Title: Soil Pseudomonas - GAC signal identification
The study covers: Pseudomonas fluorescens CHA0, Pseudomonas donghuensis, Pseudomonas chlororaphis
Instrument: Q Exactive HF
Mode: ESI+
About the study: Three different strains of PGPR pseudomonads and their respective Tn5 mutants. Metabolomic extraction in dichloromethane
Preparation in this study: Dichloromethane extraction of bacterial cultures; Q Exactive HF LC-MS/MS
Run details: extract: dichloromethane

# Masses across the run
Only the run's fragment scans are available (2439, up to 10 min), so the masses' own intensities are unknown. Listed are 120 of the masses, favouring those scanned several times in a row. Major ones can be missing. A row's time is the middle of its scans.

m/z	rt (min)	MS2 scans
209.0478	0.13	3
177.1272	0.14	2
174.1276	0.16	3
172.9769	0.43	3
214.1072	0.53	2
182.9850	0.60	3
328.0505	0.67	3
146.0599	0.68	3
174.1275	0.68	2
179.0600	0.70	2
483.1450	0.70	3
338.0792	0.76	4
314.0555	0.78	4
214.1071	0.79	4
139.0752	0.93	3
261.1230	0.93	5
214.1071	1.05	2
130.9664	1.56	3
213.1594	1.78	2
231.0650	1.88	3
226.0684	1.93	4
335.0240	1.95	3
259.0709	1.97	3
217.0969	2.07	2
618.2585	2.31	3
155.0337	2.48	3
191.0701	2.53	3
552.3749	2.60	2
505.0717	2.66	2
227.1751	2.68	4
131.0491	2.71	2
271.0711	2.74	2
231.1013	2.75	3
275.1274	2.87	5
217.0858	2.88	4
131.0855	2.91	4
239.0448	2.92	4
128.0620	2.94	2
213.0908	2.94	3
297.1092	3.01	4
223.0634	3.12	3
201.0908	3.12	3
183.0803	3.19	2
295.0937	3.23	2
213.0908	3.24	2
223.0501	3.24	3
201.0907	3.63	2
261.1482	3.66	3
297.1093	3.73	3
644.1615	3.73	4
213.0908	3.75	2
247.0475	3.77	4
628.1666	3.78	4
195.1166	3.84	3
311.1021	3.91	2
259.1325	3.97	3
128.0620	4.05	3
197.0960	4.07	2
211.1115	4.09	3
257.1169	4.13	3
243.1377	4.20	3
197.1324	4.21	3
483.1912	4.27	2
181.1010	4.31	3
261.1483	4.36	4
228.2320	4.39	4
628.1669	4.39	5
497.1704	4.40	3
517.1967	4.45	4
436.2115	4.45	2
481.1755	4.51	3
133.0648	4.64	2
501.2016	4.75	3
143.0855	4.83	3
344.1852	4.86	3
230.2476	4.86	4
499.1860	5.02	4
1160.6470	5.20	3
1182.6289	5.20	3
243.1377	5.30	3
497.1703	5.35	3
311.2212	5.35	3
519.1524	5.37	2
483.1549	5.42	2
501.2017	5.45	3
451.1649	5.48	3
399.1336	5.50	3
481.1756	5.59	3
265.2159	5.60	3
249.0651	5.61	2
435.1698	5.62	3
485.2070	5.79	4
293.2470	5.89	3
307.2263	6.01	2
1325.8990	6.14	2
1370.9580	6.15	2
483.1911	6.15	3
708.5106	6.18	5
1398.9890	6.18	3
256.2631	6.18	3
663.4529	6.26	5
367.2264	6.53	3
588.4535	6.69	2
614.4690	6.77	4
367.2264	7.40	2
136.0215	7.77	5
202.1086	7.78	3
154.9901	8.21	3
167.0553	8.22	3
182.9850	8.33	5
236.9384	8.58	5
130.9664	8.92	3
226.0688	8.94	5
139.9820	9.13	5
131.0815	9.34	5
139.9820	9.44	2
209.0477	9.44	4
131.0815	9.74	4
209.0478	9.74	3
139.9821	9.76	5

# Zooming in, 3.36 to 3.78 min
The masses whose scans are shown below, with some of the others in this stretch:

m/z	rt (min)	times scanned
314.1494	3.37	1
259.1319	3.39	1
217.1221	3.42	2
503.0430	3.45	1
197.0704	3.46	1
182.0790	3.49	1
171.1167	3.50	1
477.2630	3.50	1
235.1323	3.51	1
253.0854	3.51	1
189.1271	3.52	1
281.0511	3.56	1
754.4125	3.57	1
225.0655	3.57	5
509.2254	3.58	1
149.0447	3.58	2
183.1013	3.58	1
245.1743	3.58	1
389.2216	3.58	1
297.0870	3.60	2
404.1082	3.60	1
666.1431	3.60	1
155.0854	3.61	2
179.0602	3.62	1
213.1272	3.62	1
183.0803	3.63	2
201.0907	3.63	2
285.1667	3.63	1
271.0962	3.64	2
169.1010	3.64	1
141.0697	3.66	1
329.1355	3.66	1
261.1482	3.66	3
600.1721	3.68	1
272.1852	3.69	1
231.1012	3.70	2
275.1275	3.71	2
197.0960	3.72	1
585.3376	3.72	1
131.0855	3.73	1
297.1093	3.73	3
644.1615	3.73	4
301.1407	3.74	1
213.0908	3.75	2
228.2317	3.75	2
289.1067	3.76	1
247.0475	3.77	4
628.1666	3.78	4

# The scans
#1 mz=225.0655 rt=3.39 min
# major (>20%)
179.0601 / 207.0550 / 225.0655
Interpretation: Likely phenazine-1-carboxylic acid, O=C(O)c1cccc2nc3ccccc3nc12 (C13H8N2O2, [M+H]+). Class: Diazanaphthalenes.
Annotated peaks: m/z 179.0601 C12H7N2+ (loss of CH2O2) | m/z 207.0550 C13H7N2O+ (loss of H2O) | m/z 225.0655 precursor
Chance of each structure for C13H8N2O2 [M+H]+: phenazine-1-carboxylic acid, O=C(O)c1cccc2nc3ccccc3nc12: 0.90 | other: 0.10

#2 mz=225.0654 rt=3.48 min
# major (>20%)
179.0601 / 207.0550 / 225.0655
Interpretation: Likely phenazine-1-carboxylic acid, O=C(O)c1cccc2nc3ccccc3nc12 (C13H8N2O2, [M+H]+). Class: Diazanaphthalenes.
Annotated peaks: m/z 179.0601 C12H7N2+ (loss of CH2O2) | m/z 207.0550 C13H7N2O+ (loss of H2O) | m/z 225.0655 precursor
Chance of each structure for C13H8N2O2 [M+H]+: phenazine-1-carboxylic acid, O=C(O)c1cccc2nc3ccccc3nc12: 0.90 | other: 0.10

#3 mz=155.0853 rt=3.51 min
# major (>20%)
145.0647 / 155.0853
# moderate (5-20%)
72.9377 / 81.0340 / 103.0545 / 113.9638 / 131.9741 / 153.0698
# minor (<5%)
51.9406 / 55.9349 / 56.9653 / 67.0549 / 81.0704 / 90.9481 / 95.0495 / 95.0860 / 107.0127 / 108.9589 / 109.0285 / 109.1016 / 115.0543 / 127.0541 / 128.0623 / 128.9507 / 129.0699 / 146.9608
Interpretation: The ion is C12H11+. May be an in-source fragment.

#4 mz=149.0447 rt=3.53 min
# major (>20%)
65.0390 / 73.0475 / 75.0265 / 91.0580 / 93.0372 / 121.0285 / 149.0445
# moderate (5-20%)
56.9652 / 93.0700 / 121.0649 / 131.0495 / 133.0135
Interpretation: Not annotated.

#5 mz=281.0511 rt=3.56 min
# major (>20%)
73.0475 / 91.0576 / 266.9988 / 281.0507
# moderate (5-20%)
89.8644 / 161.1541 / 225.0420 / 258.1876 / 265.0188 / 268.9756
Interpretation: Likely siloxane background ion.

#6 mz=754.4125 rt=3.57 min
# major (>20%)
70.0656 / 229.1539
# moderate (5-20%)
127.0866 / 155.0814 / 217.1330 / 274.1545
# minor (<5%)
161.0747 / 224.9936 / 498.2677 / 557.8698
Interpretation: Low-mass fragments fit 155.0814 C7H11N2O2+, 127.0866 C6H11N2O+, 70.0656 C4H8N+. Often a marker: 70.0656 (proline immonium); isomers are possible.

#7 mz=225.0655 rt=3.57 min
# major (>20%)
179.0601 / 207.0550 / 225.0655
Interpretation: Likely phenazine-1-carboxylic acid, O=C(O)c1cccc2nc3ccccc3nc12 (C13H8N2O2, [M+H]+). Class: Diazanaphthalenes.
Annotated peaks: m/z 179.0601 C12H7N2+ (loss of CH2O2) | m/z 207.0550 C13H7N2O+ (loss of H2O) | m/z 225.0655 precursor
Chance of each structure for C13H8N2O2 [M+H]+: phenazine-1-carboxylic acid, O=C(O)c1cccc2nc3ccccc3nc12: 0.90 | other: 0.10

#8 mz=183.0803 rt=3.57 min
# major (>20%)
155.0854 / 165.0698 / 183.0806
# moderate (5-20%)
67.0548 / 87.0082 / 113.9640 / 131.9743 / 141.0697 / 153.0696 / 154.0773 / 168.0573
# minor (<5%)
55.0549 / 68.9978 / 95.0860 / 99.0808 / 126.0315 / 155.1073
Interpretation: The ion is C13H11O+.
Annotated peaks: m/z 67.0548 C5H7+ (loss of C8H4O) | m/z 141.0697 C11H9+ (loss of C2H2O) | m/z 153.0696 C12H9+ (loss of CH2O) | m/z 155.0854 C12H11+ (loss of CO) | m/z 165.0698 C13H9+ (loss of H2O) | m/z 183.0806 precursor

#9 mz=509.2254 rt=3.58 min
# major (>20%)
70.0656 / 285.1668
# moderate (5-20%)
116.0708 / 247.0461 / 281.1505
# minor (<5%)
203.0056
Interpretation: Low-mass fragments fit 116.0708 C5H10NO2+, 70.0656 C4H8N+. Often a marker: 70.0656 (proline immonium); isomers are possible.

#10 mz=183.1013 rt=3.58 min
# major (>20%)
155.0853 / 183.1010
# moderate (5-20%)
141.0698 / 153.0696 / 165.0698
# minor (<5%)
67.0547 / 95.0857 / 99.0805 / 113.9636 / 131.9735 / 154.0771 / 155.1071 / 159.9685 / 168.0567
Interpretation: Tentative composition C10H15O3+.

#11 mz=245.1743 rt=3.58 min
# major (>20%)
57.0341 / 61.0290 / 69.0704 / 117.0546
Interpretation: C13H25O4+; most likely C13H24O4 as [M+H]+. No structure assigned.
Annotated peaks: m/z 57.0341 C3H5O+ (loss of C10H20O3) | m/z 61.0290 C2H5O2+ (loss of C11H20O2) | m/z 69.0704 C5H9+ (loss of C8H16O4) | m/z 117.0546 C5H9O3+ (loss of C8H16O)

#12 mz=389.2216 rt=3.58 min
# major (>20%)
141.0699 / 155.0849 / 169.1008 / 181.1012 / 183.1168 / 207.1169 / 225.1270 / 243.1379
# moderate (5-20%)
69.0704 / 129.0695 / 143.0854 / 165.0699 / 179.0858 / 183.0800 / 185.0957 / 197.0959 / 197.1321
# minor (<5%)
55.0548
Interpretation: Low-mass fragments fit 143.0854 C11H11+, 141.0699 C11H9+, 129.0695 C10H9+. Ranked ion formulas (unconfirmed): C25H29N2O2+, score 0.47.

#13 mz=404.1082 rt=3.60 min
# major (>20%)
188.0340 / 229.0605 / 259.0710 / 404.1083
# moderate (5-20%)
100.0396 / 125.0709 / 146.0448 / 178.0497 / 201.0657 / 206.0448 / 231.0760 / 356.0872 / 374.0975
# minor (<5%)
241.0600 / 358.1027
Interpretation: Level 4: C18H18N3O8+.
Annotated peaks: m/z 100.0396 C4H6NO2+ | m/z 125.0709 C6H9N2O+ | m/z 146.0448 C5H8NO4+ | m/z 178.0497 C9H8NO3+ | m/z 188.0340 C10H6NO3+ | m/z 201.0657 C11H9N2O2+ | m/z 206.0448 C10H8NO4+ (loss of C8H10N2O4) | m/z 229.0605 C12H9N2O3+ (loss of C6H9NO5) | m/z 231.0760 C12H11N2O3+ (loss of C6H7NO5) | m/z 241.0600 C13H9N2O3+ (loss of C5H9NO5) | m/z 259.0710 C13H11N2O4+ (loss of C5H7NO4) | m/z 356.0872 C17H14N3O6+ (loss of CH4O2) | m/z 358.1027 C17H16N3O6+ (loss of CH2O2) | m/z 404.1083 precursor

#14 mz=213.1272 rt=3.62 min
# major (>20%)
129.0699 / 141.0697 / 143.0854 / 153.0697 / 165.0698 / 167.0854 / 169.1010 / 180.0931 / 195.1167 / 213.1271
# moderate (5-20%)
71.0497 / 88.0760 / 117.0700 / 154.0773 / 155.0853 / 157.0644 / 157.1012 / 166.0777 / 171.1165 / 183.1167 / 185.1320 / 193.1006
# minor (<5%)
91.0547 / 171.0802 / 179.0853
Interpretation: The ion is C15H17O+.
Annotated peaks: m/z 71.0497 C4H7O+ (loss of C11H10) | m/z 91.0547 C7H7+ (loss of C8H10O) | m/z 117.0700 C9H9+ (loss of C6H8O) | m/z 129.0699 C10H9+ (loss of C5H8O) | m/z 141.0697 C11H9+ (loss of C4H8O) | m/z 143.0854 C11H11+ (loss of C4H6O) | m/z 153.0697 C12H9+ (loss of C3H8O) | m/z 155.0853 C12H11+ (loss of C3H6O) | m/z 157.0644 C11H9O+ (loss of C4H8) | m/z 157.1012 C12H13+ (loss of C3H4O) | m/z 165.0698 C13H9+ | m/z 166.0777 C13H10+• | m/z 167.0854 C13H11+ (loss of C2H6O) | m/z 169.1010 C13H13+ (loss of C2H4O) | m/z 171.0802 C12H11O+ (loss of C3H6) | m/z 171.1165 C13H15+ (loss of C2H2O) | m/z 179.0853 C14H11+ | m/z 180.0931 C14H12+• | m/z 183.1167 C14H15+ (loss of CH2O) | m/z 185.1320 C14H17+ (loss of CO) | m/z 195.1167 C15H15+ (loss of H2O) | m/z 213.1271 precursor

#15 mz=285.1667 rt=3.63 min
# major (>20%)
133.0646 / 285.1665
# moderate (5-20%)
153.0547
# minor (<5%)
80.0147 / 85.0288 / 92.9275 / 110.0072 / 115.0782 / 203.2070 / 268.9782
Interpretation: Low-mass fragments fit 85.0288 C4H5O2+. Ranked ion formulas (unconfirmed): C13H26NaO5+, score 0.09.

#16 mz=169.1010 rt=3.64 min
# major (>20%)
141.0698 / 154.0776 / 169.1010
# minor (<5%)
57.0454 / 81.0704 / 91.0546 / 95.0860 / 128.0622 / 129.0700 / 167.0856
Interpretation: The ion is C13H13+.
Annotated peaks: m/z 81.0704 C6H9+ (loss of C7H4) | m/z 91.0546 C7H7+ (loss of C6H6) | m/z 129.0700 C10H9+ (loss of C3H4) | m/z 141.0698 C11H9+ (loss of C2H4) | m/z 154.0776 C12H10+• | m/z 169.1010 precursor

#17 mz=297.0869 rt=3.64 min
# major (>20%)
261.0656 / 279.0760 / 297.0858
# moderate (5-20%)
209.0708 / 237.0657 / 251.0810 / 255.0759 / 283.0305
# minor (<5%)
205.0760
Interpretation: C16H13N2O4+; most likely C16H12N2O4 as [M+H]+. No structure assigned.
Annotated peaks: m/z 205.0760 C14H9N2+ (loss of C2H4O4) | m/z 209.0708 C13H9N2O+ (loss of C3H4O3) | m/z 237.0657 C14H9N2O2+ (loss of C2H4O2) | m/z 251.0810 C15H11N2O2+ (loss of CH2O2) | m/z 255.0759 C14H11N2O3+ (loss of C2H2O) | m/z 261.0656 C16H9N2O2+ (loss of 2 H2O) | m/z 279.0760 C16H11N2O3+ (loss of H2O) | m/z 297.0858 precursor
Chance of each structure for C16H12N2O4 [M+H]+: 3,8-diacetyl-1,10-dihydro-1,10-phenanthroline-4,7-dione, CC(=O)c1c[nH]c2c(ccc3c(=O)c(C(C)=O)c[nH]c32)c1=O: 0.05 | 1-(3-acetyl-1,4-dihydroxyphenazin-2-yl)ethanone, CC(=O)c1c(C(C)=O)c(O)c2nc3ccccc3nc2c1O: 0.04 | 1,9-diacetyl-2-aminophenoxazin-3-one, CC(=O)c1c2nc3c(C(C)=O)cccc3oc-2cc(=O)c1N: 0.03 | other: 0.88

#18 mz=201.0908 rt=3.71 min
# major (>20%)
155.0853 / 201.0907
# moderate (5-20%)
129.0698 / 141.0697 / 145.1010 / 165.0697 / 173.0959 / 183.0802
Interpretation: The ion is C13H13O2+.
Annotated peaks: m/z 129.0698 C10H9+ (loss of C3H4O2) | m/z 141.0697 C11H9+ (loss of C2H4O2) | m/z 145.1010 C11H13+ (loss of C2O2) | m/z 155.0853 C12H11+ (loss of CH2O2) | m/z 165.0697 C13H9+ (loss of 2 H2O) | m/z 173.0959 C12H13O+ (loss of CO) | m/z 183.0802 C13H11O+ (loss of H2O) | m/z 201.0907 precursor

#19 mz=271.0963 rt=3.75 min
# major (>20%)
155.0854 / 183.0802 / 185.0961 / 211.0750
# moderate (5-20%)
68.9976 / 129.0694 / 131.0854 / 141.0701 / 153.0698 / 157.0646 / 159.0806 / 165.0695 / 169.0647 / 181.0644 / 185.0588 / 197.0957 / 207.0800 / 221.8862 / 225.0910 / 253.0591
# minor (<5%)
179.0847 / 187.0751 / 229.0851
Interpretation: C16H15O4+; most likely C16H14O4 as [M+H]+. No structure assigned.
Annotated peaks: m/z 68.9976 C3HO2+ | m/z 129.0694 C10H9+ (loss of C6H6O4) | m/z 131.0854 C10H11+ (loss of C6H4O4) | m/z 141.0701 C11H9+ (loss of C5H6O4) | m/z 153.0698 C12H9+ (loss of C4H6O4) | m/z 155.0854 C12H11+ (loss of C4H4O4) | m/z 157.0646 C11H9O+ (loss of C5H6O3) | m/z 159.0806 C11H11O+ (loss of C5H4O3) | m/z 165.0695 C13H9+ (loss of C3H6O4) | m/z 169.0647 C12H9O+ (loss of C4H6O3) | m/z 181.0644 C13H9O+ (loss of C3H6O3) | m/z 183.0802 C13H11O+ (loss of C3H4O3) | m/z 185.0961 C13H13O+ (loss of C3H2O3) | m/z 187.0751 C12H11O2+ (loss of C4H4O2) | m/z 197.0957 C14H13O+ (loss of C2H2O3) | m/z 207.0800 C15H11O+ (loss of CH2O2 + H2O) | m/z 211.0750 C14H11O2+ (loss of C2H4O2) | m/z 225.0910 C15H13O2+ (loss of CH2O2)

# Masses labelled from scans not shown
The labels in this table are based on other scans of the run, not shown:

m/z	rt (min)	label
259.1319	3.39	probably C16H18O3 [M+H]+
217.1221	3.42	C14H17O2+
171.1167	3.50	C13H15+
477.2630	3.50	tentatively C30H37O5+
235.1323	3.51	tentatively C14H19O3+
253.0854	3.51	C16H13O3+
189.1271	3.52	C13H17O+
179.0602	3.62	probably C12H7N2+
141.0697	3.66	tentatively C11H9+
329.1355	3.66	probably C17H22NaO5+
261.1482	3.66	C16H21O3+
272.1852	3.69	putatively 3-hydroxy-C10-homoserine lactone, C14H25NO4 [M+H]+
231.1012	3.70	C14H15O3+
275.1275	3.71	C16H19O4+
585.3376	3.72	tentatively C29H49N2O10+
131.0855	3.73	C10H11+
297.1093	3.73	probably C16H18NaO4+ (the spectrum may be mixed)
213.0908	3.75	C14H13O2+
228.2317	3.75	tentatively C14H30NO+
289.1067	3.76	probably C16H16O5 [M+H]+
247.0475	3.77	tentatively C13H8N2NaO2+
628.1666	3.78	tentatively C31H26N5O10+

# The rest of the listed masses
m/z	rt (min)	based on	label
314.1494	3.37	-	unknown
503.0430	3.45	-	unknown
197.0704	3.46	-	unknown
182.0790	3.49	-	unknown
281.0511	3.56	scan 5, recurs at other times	probably a siloxane background ion (perhaps background, or a peak's tail)
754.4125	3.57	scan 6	unknown
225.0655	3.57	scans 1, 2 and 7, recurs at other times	likely phenazine-1-carboxylic acid, C13H8N2O2 [M+H]+ (perhaps background, or a peak's tail)
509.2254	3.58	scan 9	unknown
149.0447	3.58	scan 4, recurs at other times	unknown (perhaps background, or a peak's tail)
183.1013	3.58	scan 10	tentatively C10H15O3+
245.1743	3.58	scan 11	probably C13H24O4 [M+H]+
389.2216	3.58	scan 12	unknown
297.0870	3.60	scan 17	probably C16H12N2O4 [M+H]+
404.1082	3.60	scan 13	C18H18N3O8+
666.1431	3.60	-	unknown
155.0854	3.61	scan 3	probably C12H11+
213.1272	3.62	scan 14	C15H17O+
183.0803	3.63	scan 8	C13H11O+
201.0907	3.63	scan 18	C13H13O2+
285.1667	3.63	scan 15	unknown
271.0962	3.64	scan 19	probably C16H14O4 [M+H]+
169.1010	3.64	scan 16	C13H13+
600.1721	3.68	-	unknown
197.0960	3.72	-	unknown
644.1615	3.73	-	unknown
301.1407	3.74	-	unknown